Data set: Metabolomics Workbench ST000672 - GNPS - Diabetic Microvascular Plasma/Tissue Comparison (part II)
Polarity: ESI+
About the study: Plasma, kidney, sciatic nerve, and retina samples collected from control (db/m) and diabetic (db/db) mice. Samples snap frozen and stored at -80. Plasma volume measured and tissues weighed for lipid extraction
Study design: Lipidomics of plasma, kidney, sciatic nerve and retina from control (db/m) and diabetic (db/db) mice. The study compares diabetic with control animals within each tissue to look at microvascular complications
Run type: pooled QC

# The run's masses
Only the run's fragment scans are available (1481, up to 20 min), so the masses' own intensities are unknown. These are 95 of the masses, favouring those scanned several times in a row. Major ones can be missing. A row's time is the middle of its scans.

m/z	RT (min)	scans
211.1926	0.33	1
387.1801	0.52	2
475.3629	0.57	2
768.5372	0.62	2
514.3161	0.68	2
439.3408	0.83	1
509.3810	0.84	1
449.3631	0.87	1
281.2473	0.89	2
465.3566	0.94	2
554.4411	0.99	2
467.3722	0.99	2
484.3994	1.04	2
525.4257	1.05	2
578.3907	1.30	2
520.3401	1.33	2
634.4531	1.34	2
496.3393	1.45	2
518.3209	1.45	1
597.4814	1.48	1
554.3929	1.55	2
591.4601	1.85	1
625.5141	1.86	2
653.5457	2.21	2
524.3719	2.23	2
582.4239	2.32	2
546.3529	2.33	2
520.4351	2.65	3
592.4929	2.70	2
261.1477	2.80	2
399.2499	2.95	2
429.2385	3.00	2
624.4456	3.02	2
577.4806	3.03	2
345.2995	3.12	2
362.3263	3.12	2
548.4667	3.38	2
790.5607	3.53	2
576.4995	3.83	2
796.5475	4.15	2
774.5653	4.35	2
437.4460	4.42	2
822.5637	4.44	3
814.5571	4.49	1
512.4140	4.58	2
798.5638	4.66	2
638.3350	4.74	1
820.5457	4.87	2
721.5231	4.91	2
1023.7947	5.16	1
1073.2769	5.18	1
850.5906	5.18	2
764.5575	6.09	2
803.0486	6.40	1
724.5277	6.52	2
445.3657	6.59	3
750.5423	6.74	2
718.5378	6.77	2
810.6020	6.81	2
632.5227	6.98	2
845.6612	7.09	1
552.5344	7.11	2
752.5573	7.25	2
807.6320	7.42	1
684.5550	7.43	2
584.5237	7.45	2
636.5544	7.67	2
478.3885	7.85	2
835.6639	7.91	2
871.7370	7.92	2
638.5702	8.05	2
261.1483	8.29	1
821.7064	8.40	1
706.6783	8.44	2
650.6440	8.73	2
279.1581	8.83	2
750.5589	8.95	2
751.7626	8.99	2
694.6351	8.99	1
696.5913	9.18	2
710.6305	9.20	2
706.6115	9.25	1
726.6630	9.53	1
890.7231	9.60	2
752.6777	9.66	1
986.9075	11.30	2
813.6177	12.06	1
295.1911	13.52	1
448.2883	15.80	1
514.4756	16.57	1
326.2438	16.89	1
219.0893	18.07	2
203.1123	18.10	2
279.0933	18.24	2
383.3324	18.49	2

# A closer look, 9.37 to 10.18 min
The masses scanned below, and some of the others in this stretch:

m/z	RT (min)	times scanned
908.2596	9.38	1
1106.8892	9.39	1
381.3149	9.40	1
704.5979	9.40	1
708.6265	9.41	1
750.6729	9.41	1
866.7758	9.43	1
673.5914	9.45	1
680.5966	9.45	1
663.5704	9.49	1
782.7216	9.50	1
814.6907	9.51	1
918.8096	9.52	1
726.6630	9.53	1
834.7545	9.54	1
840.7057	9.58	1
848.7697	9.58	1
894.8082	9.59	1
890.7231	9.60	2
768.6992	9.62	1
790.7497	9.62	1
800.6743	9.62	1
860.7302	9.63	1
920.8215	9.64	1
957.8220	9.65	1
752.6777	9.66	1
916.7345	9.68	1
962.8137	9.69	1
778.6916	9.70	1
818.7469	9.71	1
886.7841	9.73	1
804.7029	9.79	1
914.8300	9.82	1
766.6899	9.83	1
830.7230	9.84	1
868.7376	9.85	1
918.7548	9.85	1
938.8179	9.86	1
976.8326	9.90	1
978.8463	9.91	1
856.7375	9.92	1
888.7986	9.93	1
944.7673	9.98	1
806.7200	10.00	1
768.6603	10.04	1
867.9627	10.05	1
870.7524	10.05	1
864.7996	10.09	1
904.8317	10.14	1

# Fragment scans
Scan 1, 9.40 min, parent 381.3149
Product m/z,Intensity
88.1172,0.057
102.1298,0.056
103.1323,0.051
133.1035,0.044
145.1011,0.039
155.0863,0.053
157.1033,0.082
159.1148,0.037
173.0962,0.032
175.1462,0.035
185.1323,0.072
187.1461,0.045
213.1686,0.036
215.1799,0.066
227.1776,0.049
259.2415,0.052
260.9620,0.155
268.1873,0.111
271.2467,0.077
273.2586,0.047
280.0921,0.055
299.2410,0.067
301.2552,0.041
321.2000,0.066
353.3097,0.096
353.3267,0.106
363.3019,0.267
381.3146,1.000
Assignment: Tentative composition C27H41O+.

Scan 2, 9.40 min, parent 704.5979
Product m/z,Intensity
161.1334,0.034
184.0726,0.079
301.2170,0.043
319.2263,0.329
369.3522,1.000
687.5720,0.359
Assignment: Probably CE 20:5;O, C47H74O3, as [M+NH4]+. Confidence 0.88.
Assigned peaks: m/z 687.5720 C47H75O3+ loss of NH3; m/z 369.3522 C27H45+; m/z 319.2263 C20H31O3+; m/z 301.2170 C20H29O2+

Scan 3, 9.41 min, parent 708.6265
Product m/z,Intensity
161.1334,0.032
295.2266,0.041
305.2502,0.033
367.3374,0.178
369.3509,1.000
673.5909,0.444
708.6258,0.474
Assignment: Ion C47H82NO3+, likely [M+NH4]+ of C47H78O3; structure open. Confidence 0.99. Likely class: Steroids and steroid derivatives.
Assigned peaks: m/z 708.6258 precursor; m/z 673.5909 C47H77O2+ loss of H2O + NH3; m/z 369.3509 C27H45+; m/z 367.3374 C27H43+; m/z 295.2266 C18H31O3+

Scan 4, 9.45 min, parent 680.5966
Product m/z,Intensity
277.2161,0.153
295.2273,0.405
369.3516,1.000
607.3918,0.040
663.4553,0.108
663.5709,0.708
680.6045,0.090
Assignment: Ion C45H78NO3+, likely [M+NH4]+ of C45H74O3; structure open. Confidence 1.00. Likely class: Steroids and steroid derivatives.
Candidates for C45H74O3 [M+NH4]+, with the chance of each: CCCCCc1oc(CCCCCCC(=O)OC2CCC3(C)C(=CCC4C3CCC3(C)C(C(C)CCCC(C)C)CCC43)C2)c(C)c1C, p=14%; CCCc1oc(CCCCCCCCC(=O)OC2CCC3(C)C(=CCC4C3CCC3(C)C(C(C)CCCC(C)C)CCC43)C2)c(C)c1C, p=10%; something else, p=76%
Assigned peaks: m/z 680.6045 precursor; m/z 663.5709 C45H75O3+ loss of NH3; m/z 369.3516 C27H45+; m/z 295.2273 C18H31O3+; m/z 277.2161 C18H29O2+

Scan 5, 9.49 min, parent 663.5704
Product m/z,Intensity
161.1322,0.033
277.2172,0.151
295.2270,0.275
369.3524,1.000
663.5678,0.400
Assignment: Elutes with scan 4, and the two masses fit one molecule, C45H74O3, as [M+NH4]+ there and [M+H]+ here. So this ion is probably C45H75O3+.
Candidates for C45H74O3 [M+H]+, with the chance of each: CCCCCc1oc(CCCCCCC(=O)OC2CCC3(C)C(=CCC4C3CCC3(C)C(C(C)CCCC(C)C)CCC43)C2)c(C)c1C, p=14%; something else, p=86%
Assigned peaks: m/z 663.5678 precursor; m/z 369.3524 C27H45+; m/z 295.2270 C18H31O3+; m/z 277.2172 C18H29O2+

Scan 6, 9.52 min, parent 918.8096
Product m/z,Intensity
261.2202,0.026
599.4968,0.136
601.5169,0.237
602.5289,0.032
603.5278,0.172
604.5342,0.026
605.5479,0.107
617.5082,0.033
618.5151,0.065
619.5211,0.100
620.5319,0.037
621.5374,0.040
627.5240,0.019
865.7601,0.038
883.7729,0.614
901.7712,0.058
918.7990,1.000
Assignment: Tentative composition C57H108NO7+.
Assigned peaks: m/z 883.7729 C57H103O6+ loss of H2O + NH3; m/z 865.7601 C57H101O5+ loss of 2 H2O + NH3; m/z 619.5211 C38H69NO5+•; m/z 605.5479 C39H73O4+; m/z 604.5342 C38H70NO4+; m/z 601.5169 C39H69O4+; m/z 261.2202 C18H29O+

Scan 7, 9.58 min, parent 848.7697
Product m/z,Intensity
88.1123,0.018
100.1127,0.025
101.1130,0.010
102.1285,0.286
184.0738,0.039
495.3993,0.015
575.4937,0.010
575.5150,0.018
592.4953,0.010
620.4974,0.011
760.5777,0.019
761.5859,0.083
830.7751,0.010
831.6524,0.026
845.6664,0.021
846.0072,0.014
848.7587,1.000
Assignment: Small ions: 102.1285 C6H16N+, 100.1127 C6H14N+, 88.1123 C5H14N+.

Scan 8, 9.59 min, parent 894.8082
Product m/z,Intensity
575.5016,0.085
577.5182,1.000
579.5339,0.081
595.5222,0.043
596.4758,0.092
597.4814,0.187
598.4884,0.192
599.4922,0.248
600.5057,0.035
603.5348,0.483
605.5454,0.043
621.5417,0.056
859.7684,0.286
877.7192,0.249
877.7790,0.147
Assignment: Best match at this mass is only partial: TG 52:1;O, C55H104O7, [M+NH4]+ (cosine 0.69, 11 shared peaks).

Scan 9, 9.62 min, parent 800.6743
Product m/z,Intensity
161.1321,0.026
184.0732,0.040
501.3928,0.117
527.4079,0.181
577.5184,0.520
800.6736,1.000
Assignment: Tentative composition C50H90NO6+.
Assigned peaks: m/z 800.6736 precursor; m/z 577.5184 C37H69O4+; m/z 527.4079 C34H55O4+; m/z 501.3928 C32H53O4+; m/z 161.1321 C12H17+

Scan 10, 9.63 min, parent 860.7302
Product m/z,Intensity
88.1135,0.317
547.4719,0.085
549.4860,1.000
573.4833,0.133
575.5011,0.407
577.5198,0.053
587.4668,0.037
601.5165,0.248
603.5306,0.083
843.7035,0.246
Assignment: Tentative composition C53H98NO7+.
Assigned peaks: m/z 843.7035 C53H95O7+ loss of NH3; m/z 601.5165 C39H69O4+; m/z 577.5198 C37H69O4+; m/z 575.5011 C37H67O4+; m/z 549.4860 C35H65O4+; m/z 547.4719 C35H63O4+

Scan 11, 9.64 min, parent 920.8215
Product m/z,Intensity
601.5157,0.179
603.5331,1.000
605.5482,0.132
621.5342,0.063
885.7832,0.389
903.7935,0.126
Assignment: Tentative composition C57H110NO7+.
Assigned peaks: m/z 605.5482 C39H73O4+; m/z 603.5331 C39H71O4+

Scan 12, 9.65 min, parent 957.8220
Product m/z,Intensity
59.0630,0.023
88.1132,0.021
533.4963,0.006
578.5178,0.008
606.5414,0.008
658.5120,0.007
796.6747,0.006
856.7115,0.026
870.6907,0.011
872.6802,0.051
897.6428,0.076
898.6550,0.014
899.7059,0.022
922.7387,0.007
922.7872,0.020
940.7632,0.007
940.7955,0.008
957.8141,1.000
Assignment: Neutral losses: NH3 to 940.7955, H2O + NH3 to 922.7872. Small ions: 88.1132 C5H14N+.

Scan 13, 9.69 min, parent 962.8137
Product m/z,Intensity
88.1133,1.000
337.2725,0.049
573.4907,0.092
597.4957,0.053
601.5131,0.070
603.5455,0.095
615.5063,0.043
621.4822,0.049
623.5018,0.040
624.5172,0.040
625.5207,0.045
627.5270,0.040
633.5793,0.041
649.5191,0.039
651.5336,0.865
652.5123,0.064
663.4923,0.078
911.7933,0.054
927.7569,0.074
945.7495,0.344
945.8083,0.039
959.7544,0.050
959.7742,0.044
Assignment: Tentative composition C62H108NO6+. Confidence 0.57.
Assigned peaks: m/z 651.5336 C43H71O4+; m/z 633.5793 C41H77O4+; m/z 625.5207 C41H69O4+; m/z 624.5172 C37H70NO6+; m/z 573.4907 C37H65O4+; m/z 337.2725 C21H37O3+

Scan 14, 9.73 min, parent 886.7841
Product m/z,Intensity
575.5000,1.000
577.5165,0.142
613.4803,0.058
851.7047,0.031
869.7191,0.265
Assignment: Composition C56H104NO6+; not identified further. This scan alone may not settle the call.

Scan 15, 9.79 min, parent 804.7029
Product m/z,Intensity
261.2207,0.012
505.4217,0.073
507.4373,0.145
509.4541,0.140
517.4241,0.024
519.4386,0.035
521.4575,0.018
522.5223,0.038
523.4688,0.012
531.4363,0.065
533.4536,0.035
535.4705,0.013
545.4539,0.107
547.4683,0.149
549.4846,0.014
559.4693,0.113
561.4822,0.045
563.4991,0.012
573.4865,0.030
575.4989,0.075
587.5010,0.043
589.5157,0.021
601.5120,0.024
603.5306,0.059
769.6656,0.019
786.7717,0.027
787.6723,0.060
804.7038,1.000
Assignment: Tentative composition C50H94NO6+. This scan alone may not settle the call.

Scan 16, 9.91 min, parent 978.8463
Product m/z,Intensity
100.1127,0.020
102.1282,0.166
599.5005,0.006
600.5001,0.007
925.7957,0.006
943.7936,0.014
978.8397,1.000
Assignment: Small ions: 102.1282 C6H16N+, 100.1127 C6H14N+.

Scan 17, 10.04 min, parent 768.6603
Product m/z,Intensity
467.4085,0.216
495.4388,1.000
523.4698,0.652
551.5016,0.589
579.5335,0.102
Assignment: Tentative composition C53H86NO2+. This scan alone may not settle the call.

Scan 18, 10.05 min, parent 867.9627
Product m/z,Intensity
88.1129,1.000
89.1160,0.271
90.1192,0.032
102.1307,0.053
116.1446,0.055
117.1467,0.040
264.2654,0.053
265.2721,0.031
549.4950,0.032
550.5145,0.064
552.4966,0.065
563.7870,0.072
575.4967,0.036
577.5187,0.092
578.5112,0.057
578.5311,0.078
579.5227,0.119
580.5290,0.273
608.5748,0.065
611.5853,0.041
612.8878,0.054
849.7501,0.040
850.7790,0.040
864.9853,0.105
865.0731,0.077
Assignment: Small ions: 116.1446 C7H18N+, 88.1129 C5H14N+.

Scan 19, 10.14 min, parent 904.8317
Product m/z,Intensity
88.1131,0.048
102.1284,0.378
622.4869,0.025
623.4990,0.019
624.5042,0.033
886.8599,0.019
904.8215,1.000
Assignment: Tentative composition C57H110NO6+. Confidence 0.86.

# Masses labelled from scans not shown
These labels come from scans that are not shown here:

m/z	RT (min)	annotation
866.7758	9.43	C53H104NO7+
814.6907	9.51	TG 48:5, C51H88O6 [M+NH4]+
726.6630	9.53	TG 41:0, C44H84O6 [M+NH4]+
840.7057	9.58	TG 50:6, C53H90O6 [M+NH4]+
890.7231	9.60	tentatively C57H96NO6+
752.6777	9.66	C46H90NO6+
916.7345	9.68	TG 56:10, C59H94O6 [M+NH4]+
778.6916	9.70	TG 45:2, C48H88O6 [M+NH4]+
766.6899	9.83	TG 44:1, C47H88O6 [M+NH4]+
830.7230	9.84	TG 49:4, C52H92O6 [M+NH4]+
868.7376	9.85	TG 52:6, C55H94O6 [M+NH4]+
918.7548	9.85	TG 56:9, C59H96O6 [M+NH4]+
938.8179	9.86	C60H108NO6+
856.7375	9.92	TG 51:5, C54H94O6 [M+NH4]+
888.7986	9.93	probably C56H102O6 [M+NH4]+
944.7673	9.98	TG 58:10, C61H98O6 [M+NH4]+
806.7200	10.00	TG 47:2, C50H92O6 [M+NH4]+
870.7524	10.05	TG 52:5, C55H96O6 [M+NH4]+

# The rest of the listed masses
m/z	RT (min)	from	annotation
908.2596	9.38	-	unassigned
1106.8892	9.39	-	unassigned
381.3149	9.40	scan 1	tentatively C27H41O+
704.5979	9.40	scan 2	likely CE 20:5;O, C47H74O3 [M+NH4]+
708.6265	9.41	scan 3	probably C47H78O3 [M+NH4]+
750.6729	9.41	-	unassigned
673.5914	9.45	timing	probably [M+H-H2O]+ of the molecule that gives 708.6265 (C47H78O3)
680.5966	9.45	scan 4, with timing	probably [M+NH4]+ of the molecule that gives 663.5704 (C45H74O3)
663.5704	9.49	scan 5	probably C45H74O3 [M+H]+
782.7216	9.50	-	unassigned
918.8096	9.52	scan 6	tentatively C57H108NO7+
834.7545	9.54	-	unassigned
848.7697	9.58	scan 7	unassigned
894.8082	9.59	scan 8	unassigned
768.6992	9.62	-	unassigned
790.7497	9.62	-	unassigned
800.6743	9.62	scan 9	tentatively C50H90NO6+
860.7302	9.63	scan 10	tentatively C53H98NO7+
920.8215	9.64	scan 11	tentatively C57H110NO7+
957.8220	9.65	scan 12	unassigned
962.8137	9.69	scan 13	tentatively C62H108NO6+
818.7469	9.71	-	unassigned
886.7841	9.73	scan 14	probably C56H104NO6+
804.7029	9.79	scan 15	tentatively C50H94NO6+
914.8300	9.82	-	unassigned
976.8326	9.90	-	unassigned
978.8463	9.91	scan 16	unassigned
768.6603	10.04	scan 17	tentatively C53H86NO2+
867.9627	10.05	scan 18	unassigned
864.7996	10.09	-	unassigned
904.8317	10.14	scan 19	tentatively C57H110NO6+

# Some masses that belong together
- At 9.41 min, 2 masses probably come from one molecule, C47H78O3: 708.6265 [M+NH4]+ and 673.5914 [M+H-H2O]+.
- At 9.49 min, 2 masses probably come from one molecule, C45H74O3: 663.5704 [M+H]+ and 680.5966 [M+NH4]+.